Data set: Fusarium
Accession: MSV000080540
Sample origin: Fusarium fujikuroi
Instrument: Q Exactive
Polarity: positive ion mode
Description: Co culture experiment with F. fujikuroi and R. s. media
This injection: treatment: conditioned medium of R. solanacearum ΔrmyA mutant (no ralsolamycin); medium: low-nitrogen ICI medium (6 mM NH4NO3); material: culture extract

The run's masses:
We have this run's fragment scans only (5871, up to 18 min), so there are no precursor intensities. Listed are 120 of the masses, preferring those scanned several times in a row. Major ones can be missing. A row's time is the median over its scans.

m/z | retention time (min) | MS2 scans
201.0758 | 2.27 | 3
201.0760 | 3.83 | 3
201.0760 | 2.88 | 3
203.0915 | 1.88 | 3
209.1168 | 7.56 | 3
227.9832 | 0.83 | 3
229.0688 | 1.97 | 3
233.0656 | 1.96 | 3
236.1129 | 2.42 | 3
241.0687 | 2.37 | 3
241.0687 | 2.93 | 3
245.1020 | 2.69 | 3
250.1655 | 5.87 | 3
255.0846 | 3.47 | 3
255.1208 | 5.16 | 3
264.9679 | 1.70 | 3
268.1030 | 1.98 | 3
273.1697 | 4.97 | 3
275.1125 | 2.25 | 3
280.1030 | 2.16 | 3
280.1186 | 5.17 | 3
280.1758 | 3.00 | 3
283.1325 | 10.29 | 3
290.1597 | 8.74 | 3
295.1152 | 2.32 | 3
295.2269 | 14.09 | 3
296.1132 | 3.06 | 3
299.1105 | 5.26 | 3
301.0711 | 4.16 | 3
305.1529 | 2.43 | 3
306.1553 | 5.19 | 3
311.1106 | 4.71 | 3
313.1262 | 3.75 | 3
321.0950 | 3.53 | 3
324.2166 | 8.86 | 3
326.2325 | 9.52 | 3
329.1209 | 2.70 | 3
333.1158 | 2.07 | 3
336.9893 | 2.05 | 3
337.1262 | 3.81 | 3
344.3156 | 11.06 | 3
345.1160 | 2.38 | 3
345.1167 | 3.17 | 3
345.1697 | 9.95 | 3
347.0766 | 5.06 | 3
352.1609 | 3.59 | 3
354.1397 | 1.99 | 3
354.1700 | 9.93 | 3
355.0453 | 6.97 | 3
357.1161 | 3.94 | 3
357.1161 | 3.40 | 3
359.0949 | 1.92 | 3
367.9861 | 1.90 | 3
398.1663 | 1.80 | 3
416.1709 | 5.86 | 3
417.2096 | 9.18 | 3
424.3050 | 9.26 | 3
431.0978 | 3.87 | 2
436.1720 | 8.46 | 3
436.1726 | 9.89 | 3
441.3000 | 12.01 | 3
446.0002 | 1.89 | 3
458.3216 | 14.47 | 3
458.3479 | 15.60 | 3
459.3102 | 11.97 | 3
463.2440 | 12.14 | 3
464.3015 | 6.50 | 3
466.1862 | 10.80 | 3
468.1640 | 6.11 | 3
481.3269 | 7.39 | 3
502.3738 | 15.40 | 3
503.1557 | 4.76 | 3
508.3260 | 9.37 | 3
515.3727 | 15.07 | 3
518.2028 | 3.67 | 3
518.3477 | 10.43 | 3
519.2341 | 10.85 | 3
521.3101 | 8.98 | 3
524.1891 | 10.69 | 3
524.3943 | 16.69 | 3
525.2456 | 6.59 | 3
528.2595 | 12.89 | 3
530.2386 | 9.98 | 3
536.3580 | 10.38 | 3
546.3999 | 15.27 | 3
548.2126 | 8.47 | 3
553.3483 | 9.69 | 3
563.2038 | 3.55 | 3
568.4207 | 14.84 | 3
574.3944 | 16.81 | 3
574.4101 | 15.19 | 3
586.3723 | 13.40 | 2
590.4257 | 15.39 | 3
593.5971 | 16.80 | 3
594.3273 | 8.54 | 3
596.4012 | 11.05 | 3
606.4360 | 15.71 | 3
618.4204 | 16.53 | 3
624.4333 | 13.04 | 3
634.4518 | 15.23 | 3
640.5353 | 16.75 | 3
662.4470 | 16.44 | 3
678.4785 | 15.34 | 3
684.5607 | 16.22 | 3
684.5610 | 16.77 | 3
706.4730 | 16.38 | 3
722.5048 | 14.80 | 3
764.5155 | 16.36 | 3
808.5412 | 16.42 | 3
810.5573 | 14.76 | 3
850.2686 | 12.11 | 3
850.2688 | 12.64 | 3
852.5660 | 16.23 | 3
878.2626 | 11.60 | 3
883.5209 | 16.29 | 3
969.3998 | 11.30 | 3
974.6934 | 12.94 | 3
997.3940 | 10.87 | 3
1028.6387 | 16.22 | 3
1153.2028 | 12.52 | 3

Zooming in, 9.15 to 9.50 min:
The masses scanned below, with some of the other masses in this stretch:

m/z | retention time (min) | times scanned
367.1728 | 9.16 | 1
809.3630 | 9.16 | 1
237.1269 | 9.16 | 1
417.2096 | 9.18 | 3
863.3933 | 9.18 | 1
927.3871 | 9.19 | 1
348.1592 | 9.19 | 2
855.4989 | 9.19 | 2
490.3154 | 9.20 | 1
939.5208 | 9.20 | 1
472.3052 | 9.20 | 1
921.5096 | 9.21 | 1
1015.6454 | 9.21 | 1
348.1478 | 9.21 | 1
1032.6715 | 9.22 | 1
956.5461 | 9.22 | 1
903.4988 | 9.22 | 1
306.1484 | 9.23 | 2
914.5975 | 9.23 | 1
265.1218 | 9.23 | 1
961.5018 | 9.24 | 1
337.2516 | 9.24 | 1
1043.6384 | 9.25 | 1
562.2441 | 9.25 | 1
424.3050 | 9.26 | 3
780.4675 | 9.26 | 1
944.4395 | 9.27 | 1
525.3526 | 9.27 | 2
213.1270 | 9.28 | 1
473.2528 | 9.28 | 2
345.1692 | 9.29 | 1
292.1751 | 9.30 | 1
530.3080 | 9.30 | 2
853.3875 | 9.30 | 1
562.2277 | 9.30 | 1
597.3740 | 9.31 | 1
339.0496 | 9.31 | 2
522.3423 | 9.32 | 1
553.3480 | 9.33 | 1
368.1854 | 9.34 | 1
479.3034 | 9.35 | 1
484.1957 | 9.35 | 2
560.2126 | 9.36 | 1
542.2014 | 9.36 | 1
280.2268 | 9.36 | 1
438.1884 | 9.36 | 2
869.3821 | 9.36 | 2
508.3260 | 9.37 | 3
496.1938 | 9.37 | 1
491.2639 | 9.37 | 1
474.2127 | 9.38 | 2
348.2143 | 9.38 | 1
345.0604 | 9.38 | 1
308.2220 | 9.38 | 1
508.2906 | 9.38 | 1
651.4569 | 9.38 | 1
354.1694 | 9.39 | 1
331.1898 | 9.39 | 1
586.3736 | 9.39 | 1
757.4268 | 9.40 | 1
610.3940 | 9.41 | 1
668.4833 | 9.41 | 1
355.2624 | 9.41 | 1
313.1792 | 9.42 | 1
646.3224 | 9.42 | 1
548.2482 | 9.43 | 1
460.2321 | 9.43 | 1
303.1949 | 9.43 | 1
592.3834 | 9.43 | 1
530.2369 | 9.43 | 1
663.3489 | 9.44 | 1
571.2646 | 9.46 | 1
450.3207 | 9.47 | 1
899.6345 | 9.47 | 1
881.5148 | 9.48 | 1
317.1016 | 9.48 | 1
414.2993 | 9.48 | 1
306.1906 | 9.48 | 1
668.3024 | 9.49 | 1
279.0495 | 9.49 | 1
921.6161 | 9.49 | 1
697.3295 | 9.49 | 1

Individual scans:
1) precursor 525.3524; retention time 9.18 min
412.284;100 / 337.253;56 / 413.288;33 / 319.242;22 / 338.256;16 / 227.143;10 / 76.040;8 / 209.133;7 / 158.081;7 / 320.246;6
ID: Ion C28H49N2O7+, likely [M+NH4]+ of C28H45NO7; structure open.

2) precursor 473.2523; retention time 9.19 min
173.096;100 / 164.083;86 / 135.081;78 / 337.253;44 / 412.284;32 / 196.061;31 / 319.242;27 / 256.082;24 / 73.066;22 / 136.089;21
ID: Best ion formula, uncertain: C27H37O7+.
Peak formulas, by exact mass:
73.066 C4H9O+
135.081 C9H11O+
136.089 C9H12O+•
164.083 C10H12O2+•
173.096 C12H13O+
319.242 C24H31+
337.253 C24H33O+

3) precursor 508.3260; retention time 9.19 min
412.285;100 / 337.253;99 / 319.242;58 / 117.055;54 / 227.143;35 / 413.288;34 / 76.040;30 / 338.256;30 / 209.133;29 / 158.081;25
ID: Ion C28H46NO7+, likely [M+H]+ of C28H45NO7; structure open. Likely class: Steroids and steroid derivatives.
Peak formulas, by exact mass:
76.040 C2H6NO2+
117.055 C5H9O3+
158.081 C7H12NO3+
209.133 C16H17+
227.143 C16H19O+
412.285 C26H38NO3+

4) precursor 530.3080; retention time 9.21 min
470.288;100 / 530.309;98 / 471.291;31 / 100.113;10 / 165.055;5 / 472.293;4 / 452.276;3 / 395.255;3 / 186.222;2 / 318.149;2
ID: Comes out with scan 1, and together they fit one molecule, C28H45NO7, as [M+NH4]+ there and [M+Na]+ here. So this ion is probably C28H45NNaO7+.
Peak formulas, by exact mass:
100.113 C6H14N+
165.055 C9H9O3+
470.288 C26H41NNaO5+
530.309 precursor

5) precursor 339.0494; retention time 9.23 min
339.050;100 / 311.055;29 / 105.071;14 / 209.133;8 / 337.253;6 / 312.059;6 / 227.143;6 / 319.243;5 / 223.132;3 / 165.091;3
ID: Formula candidates: C18H11O7+, score 0.25. Mass differences fit CO to 311.055. By mass alone: 105.071 C8H9+.

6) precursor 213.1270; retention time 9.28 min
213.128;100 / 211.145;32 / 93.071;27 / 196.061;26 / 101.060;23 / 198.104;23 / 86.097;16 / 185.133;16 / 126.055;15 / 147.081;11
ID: Mass differences fit CO to 185.133. By mass alone: 93.071 C7H9+.

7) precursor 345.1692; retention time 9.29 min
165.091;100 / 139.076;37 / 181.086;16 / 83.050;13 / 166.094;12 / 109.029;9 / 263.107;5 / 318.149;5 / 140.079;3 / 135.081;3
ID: Ion C20H25O5+, likely [M+H]+ of C20H24O5; structure open.
Peak formulas, by exact mass:
83.050 C5H7O+
109.029 C6H5O2+
139.076 C8H11O2+
165.091 C10H13O2+
181.086 C10H13O3+
263.107 C18H15O2+

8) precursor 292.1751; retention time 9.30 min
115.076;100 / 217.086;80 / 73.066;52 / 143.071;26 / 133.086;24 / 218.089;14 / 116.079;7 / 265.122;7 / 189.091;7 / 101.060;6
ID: Ion C13H26NO6+, likely [M+NH4]+ of C13H22O6; structure open.
Peak formulas, by exact mass:
73.066 C4H9O+
101.060 C5H9O2+
115.076 C6H11O2+
133.086 C6H13O3+
143.071 C7H11O3+
189.091 C12H13O2+

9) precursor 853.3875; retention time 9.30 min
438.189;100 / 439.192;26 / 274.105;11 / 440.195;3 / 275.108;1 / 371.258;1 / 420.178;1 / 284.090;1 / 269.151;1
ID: Best ion formula, uncertain: C46H58N2NaO12+. This ion alone may not settle the call.
Peak formulas, by exact mass:
274.105 C13H17NNaO4+

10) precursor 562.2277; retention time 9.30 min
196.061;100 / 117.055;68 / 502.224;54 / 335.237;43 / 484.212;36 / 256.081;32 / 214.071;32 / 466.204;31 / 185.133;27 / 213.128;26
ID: Best ion formula, uncertain: C28H36NO11+.
Peak formulas, by exact mass:
117.055 C5H9O3+
185.133 C14H17+
196.061 C9H10NO4+
213.128 C15H17O+
214.071 C9H12NO5+
335.237 C24H31O+
484.212 C27H32O8+•

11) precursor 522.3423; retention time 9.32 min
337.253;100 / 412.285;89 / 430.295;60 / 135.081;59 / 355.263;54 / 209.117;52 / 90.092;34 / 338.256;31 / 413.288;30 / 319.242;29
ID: Ion C29H48NO7+, likely [M+H]+ of C29H47NO7; structure open. Likely class: Steroids and steroid derivatives.
Peak formulas, by exact mass:
90.092 C4H12NO+
135.081 C9H11O+
209.117 C12H17O3+
355.263 C24H35O2+
412.285 C26H38NO3+
430.295 C26H40NO4+

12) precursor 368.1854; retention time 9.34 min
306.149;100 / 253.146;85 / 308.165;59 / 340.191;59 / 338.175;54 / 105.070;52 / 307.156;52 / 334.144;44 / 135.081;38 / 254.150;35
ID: Ion C22H26NO4+, likely [M+H]+ of C22H25NO4; structure open.
Peak formulas, by exact mass:
105.070 C8H9+
135.081 C9H11O+
306.149 C20H20NO2+
308.165 C20H22NO2+
334.144 C21H20NO3+
338.175 C21H24NO3+
340.191 C21H26NO3+

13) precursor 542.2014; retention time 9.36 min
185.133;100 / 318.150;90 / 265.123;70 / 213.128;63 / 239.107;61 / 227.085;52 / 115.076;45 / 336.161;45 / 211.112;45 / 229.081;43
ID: Ion C28H32NO10+, likely [M+H]+ of C28H31NO10; structure open.
Peak formulas, by exact mass:
115.076 C6H11O2+
185.133 C14H17+
211.112 C15H15O+
213.128 C15H17O+
239.107 C16H15O2+
265.123 C18H17O2+
318.150 C21H20NO2+
336.161 C21H22NO3+

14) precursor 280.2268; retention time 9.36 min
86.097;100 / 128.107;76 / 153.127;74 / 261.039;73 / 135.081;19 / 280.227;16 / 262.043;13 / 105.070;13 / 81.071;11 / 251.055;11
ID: The ion is C17H30NO2+.
Peak formulas, by exact mass:
81.071 C6H9+
86.097 C5H12N+
105.070 C8H9+
128.107 C7H14NO+
135.081 C9H11O+
153.127 C10H17O+
280.227 precursor

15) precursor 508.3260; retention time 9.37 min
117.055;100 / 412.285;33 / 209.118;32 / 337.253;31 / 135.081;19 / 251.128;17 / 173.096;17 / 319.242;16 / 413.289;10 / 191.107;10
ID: Best ion formula, uncertain: C28H46NO7+.
Peak formulas, by exact mass:
117.055 C5H9O3+
135.081 C9H11O+
173.096 C12H13O+
191.107 C12H15O2+
209.118 C12H17O3+
251.128 C14H19O4+
412.285 C26H38NO3+

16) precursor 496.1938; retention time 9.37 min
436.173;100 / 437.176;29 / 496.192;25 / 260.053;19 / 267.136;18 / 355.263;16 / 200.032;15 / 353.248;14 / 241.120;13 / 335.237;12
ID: Ion C25H31NNaO8+, likely [M+Na]+ of C25H31NO8; structure open.
Peak formulas, by exact mass:
200.032 C9H7NNaO3+
241.120 C14H18NaO2+
260.053 C11H11NNaO5+
267.136 C16H20NaO2+
436.173 C23H27NNaO6+
496.192 precursor

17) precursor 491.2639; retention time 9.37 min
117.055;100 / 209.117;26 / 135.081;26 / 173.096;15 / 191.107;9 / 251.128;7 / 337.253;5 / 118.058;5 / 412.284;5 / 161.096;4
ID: Ion C27H39O8+, likely [M+H]+ of C27H38O8; structure open.
Peak formulas, by exact mass:
117.055 C5H9O3+
135.081 C9H11O+
161.096 C11H13O+
173.096 C12H13O+
191.107 C12H15O2+
209.117 C12H17O3+
251.128 C14H19O4+
337.253 C24H33O+

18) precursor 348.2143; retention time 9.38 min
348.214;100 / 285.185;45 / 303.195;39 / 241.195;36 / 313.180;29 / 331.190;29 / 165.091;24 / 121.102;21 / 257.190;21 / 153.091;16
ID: The ion is C18H31NNaO4+. This ion alone may not settle the call.
Peak formulas, by exact mass:
121.102 C9H13+
153.091 C9H13O2+
165.091 C10H13O2+
257.190 C18H25O+
285.185 C17H26NaO2+
303.195 C17H28NaO3+
331.190 C18H28NaO4+
348.214 precursor

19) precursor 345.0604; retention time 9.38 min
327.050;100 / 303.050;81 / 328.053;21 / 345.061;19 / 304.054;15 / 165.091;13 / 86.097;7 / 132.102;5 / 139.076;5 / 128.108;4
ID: Ion C17H13O8+, likely [M+H]+ of C17H12O8; structure open.
Peak formulas, by exact mass:
303.050 C15H11O7+
327.050 C17H11O7+
345.061 precursor

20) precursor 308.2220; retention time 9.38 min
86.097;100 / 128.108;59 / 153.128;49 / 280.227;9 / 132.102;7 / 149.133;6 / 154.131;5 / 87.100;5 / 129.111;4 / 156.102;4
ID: The ion is C18H30NO3+. Likely class: Carboxylic acids and derivatives.
Peak formulas, by exact mass:
86.097 C5H12N+
128.108 C7H14NO+
132.102 C6H14NO2+
149.133 C11H17+
153.128 C10H17O+
156.102 C8H14NO2+
280.227 C17H30NO2+

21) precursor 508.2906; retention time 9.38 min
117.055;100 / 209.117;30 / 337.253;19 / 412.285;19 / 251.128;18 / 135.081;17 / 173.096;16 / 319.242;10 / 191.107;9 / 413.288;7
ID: Elutes with scan 17, and the two masses fit one molecule, C27H38O8, as [M+H]+ there and [M+NH4]+ here. That would make the ion C27H42NO8+.
Peak formulas, by exact mass:
117.055 C5H9O3+
135.081 C9H11O+
173.096 C12H13O+
191.107 C12H15O2+
251.128 C14H19O4+
319.242 C24H31+
337.253 C24H33O+
412.285 C26H38NO3+

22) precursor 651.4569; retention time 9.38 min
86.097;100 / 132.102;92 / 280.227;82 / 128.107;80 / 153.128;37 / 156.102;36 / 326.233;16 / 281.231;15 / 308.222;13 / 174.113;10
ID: The ion is C36H63N2O8+. Likely class: Carboxylic acids and derivatives.
Possible structures for C18H31NO4 [2M+H]+ (probability):
N-<9,10-dihydrojasmonoyl>-(S)-isoleucine, CCCCCC1C(=O)CCC1CC(=O)NC(C(=O)O)C(C)CC, p=0.26
other, p=0.74
Peak formulas, by exact mass:
86.097 C5H12N+
128.107 C7H14NO+
132.102 C6H14NO2+
153.128 C10H17O+
156.102 C8H14NO2+
174.113 C8H16NO3+
280.227 C17H30NO2+
308.222 C18H30NO3+
326.233 C18H32NO4+

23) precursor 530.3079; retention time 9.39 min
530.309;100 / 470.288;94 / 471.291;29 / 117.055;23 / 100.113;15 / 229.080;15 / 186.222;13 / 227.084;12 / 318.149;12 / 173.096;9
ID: This mass peaks at the same time as that of scan 1, and the two masses fit one molecule, C28H45NO7, as [M+NH4]+ there and [M+Na]+ here. That would make the ion C28H45NNaO7+.
Peak formulas, by exact mass:
100.113 C6H14N+
117.055 C5H9O3+
173.096 C12H13O+
186.222 C12H28N+
470.288 C26H41NNaO5+
530.309 precursor

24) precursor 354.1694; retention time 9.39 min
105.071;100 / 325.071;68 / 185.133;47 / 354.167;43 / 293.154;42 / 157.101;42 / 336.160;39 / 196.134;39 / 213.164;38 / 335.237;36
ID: Best ion formula, uncertain: C21H24NO4+.
Peak formulas, by exact mass:
105.071 C8H9+
157.101 C12H13+
185.133 C14H17+
196.134 C11H18NO2+
213.164 C16H21+
293.154 C20H21O2+
336.160 C21H22NO3+

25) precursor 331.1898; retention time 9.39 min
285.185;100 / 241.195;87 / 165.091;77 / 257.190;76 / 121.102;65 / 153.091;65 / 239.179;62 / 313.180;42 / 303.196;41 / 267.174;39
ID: The ion is best explained as C20H27O4+.
Peak formulas, by exact mass:
121.102 C9H13+
153.091 C9H13O2+
165.091 C10H13O2+
239.179 C18H23+
241.195 C18H25+
257.190 C18H25O+
267.174 C19H23O+
285.185 C19H25O2+
303.196 C19H27O3+
313.180 C20H25O3+

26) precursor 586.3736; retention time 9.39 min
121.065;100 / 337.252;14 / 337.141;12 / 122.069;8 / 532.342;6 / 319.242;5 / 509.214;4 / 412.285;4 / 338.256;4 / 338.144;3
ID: Best ion formula, uncertain: C34H52NO7+.
Peak formulas, by exact mass:
121.065 C8H9O+
319.242 C24H31+
337.252 C24H33O+
532.342 C34H46NO4+

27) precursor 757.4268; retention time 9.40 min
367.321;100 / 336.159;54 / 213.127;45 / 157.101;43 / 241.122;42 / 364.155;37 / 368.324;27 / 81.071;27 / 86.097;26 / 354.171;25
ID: Formula candidates: C41H61N2O11+, score 0.19. By mass alone: 157.101 C12H13+, 86.097 C5H12N+, 81.071 C6H9+. Commonly read as 86.097 (leucine or isoleucine immonium), though other structures fit.

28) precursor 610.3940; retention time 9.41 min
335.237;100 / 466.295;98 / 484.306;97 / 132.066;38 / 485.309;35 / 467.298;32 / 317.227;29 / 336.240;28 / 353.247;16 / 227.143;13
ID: By mass alone: 132.066 C5H10NO3+.

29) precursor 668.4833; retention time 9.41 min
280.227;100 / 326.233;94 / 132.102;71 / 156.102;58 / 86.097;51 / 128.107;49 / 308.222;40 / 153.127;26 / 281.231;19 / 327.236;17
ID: Best ion formula, uncertain: C36H66N3O8+. This ion alone may not settle the call.
Peak formulas, by exact mass:
86.097 C5H12N+
128.107 C7H14NO+
132.102 C6H14NO2+
153.127 C10H17O+
156.102 C8H14NO2+
280.227 C17H30NO2+
308.222 C18H30NO3+
326.233 C18H32NO4+

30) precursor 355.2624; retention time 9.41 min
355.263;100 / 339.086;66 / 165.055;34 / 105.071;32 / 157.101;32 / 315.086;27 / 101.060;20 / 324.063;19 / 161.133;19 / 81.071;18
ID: Best ion formula, uncertain: C24H35O2+.
Peak formulas, by exact mass:
81.071 C6H9+
101.060 C5H9O2+
105.071 C8H9+
157.101 C12H13+
161.133 C12H17+
355.263 precursor

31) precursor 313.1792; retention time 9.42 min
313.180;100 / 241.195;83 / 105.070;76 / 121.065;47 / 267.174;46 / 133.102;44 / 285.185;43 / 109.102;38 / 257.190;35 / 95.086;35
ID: The ion is C20H25O3+.
Peak formulas, by exact mass:
95.086 C7H11+
105.070 C8H9+
109.102 C8H13+
121.065 C8H9O+
133.102 C10H13+
241.195 C18H25+
285.185 C19H25O2+
313.180 precursor

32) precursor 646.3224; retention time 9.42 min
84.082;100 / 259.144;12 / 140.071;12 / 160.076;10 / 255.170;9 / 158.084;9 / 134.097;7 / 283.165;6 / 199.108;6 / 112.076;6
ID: Ion C35H44N5O7+, likely [M+H]+ of C35H43N5O7; structure open.
Possible structures for C35H43N5O7 [M+H]+ (probability):
apicidin F, COn1cc(CC2N=C(O)C(CCCCCC(=O)O)N=C(O)C3CCCCN3C(=O)C(Cc3ccccc3)N=C2O)c2ccccc21, p=0.14
other, p=0.86
Peak formulas, by exact mass:
84.082 C5H10N+
112.076 C6H10NO+
134.097 C9H12N+
140.071 C7H10NO2+
160.076 C10H10NO+
199.108 C9H15N2O3+
255.170 C13H23N2O3+
259.144 C15H19N2O2+

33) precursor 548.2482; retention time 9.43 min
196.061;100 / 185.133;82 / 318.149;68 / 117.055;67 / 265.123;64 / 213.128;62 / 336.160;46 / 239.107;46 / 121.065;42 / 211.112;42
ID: Ion C28H38NO10+, likely [M+H]+ of C28H37NO10; structure open.
Peak formulas, by exact mass:
117.055 C5H9O3+
121.065 C8H9O+
185.133 C14H17+
196.061 C9H10NO4+
211.112 C15H15O+
213.128 C15H17O+
239.107 C16H15O2+
265.123 C18H17O2+
336.160 C21H22NO3+

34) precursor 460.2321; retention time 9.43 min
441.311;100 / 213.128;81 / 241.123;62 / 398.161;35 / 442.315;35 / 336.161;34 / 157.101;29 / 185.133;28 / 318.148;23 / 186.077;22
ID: Best ion formula, uncertain: C25H34NO7+.
Peak formulas, by exact mass:
157.101 C12H13+
185.133 C14H17+
186.077 C8H12NO4+
213.128 C15H17O+
241.123 C16H17O2+
318.148 C18H22O5+•
398.161 C22H24NO6+

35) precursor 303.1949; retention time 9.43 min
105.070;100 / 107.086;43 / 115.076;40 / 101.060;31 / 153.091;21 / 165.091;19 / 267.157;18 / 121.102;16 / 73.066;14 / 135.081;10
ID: The ion is C19H27O3+.
Peak formulas, by exact mass:
73.066 C4H9O+
101.060 C5H9O2+
105.070 C8H9+
107.086 C8H11+
115.076 C6H11O2+
121.102 C9H13+
135.081 C9H11O+
153.091 C9H13O2+
165.091 C10H13O2+

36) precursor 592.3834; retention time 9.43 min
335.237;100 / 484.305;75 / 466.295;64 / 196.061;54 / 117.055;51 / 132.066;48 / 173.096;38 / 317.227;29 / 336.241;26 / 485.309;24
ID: By mass alone: 132.066 C5H10NO3+, 117.055 C5H9O3+.

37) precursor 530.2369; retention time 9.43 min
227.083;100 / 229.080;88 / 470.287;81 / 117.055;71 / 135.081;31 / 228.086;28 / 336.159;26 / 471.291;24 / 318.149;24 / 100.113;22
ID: Best ion formula, uncertain: C28H36NO9+. This ion alone may not settle the call.
Peak formulas, by exact mass:
100.113 C6H14N+
117.055 C5H9O3+
135.081 C9H11O+
318.149 C21H20NO2+
336.159 C21H22NO3+

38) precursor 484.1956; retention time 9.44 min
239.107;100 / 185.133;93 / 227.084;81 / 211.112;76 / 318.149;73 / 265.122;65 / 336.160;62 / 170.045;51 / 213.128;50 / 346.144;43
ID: Ion C26H30NO8+, likely [M+H]+ of C26H29NO8; structure open.
Peak formulas, by exact mass:
170.045 C7H8NO4+
185.133 C14H17+
211.112 C15H15O+
213.128 C15H17O+
239.107 C16H15O2+
265.122 C18H17O2+
318.149 C21H20NO2+
336.160 C21H22NO3+
346.144 C22H20NO3+

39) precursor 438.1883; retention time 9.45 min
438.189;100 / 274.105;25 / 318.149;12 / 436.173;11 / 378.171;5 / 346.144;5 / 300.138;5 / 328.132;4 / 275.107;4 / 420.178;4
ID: Ion C23H29NNaO6+, likely [M+Na]+ of C23H29NO6; structure open.
Possible structures for C23H29NO6 [M+Na]+ (probability):
CC=C(C=C(C)C=C(C)C=CC=C(C)C(=O)C1C(=O)NC2(O)CCOC12)C(=O)OC, p=0.13
other, p=0.87
Peak formulas, by exact mass:
274.105 C13H17NNaO4+
300.138 C21H18NO+
318.149 C21H20NO2+
378.171 C23H24NO4+
438.189 precursor

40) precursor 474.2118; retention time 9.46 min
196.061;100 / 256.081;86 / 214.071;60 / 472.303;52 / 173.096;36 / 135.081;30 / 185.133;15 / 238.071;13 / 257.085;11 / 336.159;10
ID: Ion C25H32NO8+, likely [M+H]+ of C25H31NO8; structure open.
Peak formulas, by exact mass:
135.081 C9H11O+
173.096 C12H13O+
185.133 C14H17+
196.061 C9H10NO4+
214.071 C9H12NO5+
238.071 C11H12NO5+
256.081 C11H14NO6+
336.159 C21H22NO3+

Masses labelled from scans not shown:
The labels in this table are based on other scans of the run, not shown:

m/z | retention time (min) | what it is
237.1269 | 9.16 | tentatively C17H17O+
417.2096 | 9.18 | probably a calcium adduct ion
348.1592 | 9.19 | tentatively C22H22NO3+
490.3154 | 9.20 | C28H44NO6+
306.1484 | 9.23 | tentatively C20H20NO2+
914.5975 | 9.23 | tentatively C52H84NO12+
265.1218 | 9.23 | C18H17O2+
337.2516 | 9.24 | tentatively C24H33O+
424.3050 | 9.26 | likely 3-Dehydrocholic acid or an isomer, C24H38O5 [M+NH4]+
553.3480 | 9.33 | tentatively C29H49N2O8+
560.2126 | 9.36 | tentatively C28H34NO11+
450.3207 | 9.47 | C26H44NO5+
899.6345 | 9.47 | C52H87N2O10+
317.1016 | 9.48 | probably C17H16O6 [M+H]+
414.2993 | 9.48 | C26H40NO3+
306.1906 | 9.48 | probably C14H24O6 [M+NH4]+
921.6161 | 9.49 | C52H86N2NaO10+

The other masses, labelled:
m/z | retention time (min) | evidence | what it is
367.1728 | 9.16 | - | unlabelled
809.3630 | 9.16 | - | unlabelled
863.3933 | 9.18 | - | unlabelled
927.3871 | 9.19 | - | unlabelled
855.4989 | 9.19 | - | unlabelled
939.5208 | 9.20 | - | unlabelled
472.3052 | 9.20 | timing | probably [M+H-2H2O]+ of the molecule that gives 525.3526 (C28H45NO7)
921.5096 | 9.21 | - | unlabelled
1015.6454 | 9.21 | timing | probably [2M+H]+ of the molecule that gives 525.3526 (C28H45NO7)
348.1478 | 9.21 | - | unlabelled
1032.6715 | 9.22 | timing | probably [2M+NH4]+ of the molecule that gives 525.3526 (C28H45NO7)
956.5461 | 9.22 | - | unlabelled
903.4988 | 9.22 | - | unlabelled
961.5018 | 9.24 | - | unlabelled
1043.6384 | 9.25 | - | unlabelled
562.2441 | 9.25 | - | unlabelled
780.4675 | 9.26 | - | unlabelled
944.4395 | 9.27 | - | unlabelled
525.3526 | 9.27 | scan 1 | probably C28H45NO7 [M+NH4]+
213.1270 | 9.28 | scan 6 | unlabelled
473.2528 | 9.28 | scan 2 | tentatively C27H37O7+
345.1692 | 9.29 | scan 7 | probably C20H24O5 [M+H]+
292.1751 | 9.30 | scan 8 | probably C13H22O6 [M+NH4]+
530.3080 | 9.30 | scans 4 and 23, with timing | probably [M+Na]+ of the molecule that gives 508.3260 (C28H45NO7)
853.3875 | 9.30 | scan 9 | tentatively C46H58N2NaO12+
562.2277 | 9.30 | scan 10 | tentatively C28H36NO11+
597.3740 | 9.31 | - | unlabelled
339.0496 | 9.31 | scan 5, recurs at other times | unlabelled (perhaps background, or a peak's tail)
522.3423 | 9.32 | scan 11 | probably C29H47NO7 [M+H]+
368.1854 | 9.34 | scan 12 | probably C22H25NO4 [M+H]+
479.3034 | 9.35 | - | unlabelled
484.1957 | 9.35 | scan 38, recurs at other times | probably C26H29NO8 [M+H]+ (perhaps background, or a peak's tail)
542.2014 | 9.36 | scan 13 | probably C28H31NO10 [M+H]+
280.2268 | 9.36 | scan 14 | C17H30NO2+
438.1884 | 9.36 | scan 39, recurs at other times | probably C23H29NO6 [M+Na]+ (perhaps background, or a peak's tail)
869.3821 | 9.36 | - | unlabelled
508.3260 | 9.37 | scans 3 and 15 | probably C28H45NO7 [M+H]+
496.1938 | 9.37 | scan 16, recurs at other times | probably C25H31NO8 [M+Na]+ (perhaps background, or a peak's tail)
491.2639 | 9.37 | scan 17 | probably C27H38O8 [M+H]+
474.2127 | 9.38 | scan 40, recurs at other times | probably C25H31NO8 [M+H]+ (perhaps background, or a peak's tail)
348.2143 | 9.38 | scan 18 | probably C18H31NNaO4+
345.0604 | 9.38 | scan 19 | probably C17H12O8 [M+H]+
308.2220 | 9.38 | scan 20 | C18H30NO3+
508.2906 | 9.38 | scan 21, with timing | probably [M+NH4]+ of the molecule that gives 491.2639 (C27H38O8)
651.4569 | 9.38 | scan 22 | C36H63N2O8+
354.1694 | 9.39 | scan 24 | tentatively C21H24NO4+
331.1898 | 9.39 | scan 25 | C20H27O4+
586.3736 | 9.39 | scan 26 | tentatively C34H52NO7+
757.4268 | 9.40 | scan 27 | unlabelled
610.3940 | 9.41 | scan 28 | unlabelled
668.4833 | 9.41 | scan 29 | tentatively C36H66N3O8+
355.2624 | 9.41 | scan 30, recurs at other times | tentatively C24H35O2+ (perhaps background, or a peak's tail)
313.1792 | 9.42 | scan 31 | C20H25O3+
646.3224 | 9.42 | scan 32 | probably C35H43N5O7 [M+H]+
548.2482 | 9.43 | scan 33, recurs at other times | probably C28H37NO10 [M+H]+ (perhaps background, or a peak's tail)
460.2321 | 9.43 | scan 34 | tentatively C25H34NO7+
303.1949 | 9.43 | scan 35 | C19H27O3+
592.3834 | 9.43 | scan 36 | unlabelled
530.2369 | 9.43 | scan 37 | tentatively C28H36NO9+
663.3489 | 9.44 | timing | probably [M+NH4]+ of the molecule that gives 646.3224 (C35H43N5O7)
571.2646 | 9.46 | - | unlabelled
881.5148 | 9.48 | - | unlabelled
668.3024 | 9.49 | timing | probably [M+Na]+ of the molecule that gives 646.3224 (C35H43N5O7)
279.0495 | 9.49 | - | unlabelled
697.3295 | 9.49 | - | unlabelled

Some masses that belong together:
- At 9.27 min, 4 masses probably come from one molecule, C28H45NO7: 525.3526 [M+NH4]+, 472.3052 [M+H-2H2O]+, 1015.6454 [2M+H]+ and 1032.6715 [2M+NH4]+.
- At 9.37 min, 2 masses probably come from one molecule, C28H45NO7: 508.3260 [M+H]+ and 530.3080 [M+Na]+.
- At 9.37 min, 2 masses probably come from one molecule, C27H38O8: 491.2639 [M+H]+ and 508.2906 [M+NH4]+.
- At 9.42 min, 3 masses probably come from one molecule, C35H43N5O7: 646.3224 [M+H]+, 668.3024 [M+Na]+ and 663.3489 [M+NH4]+.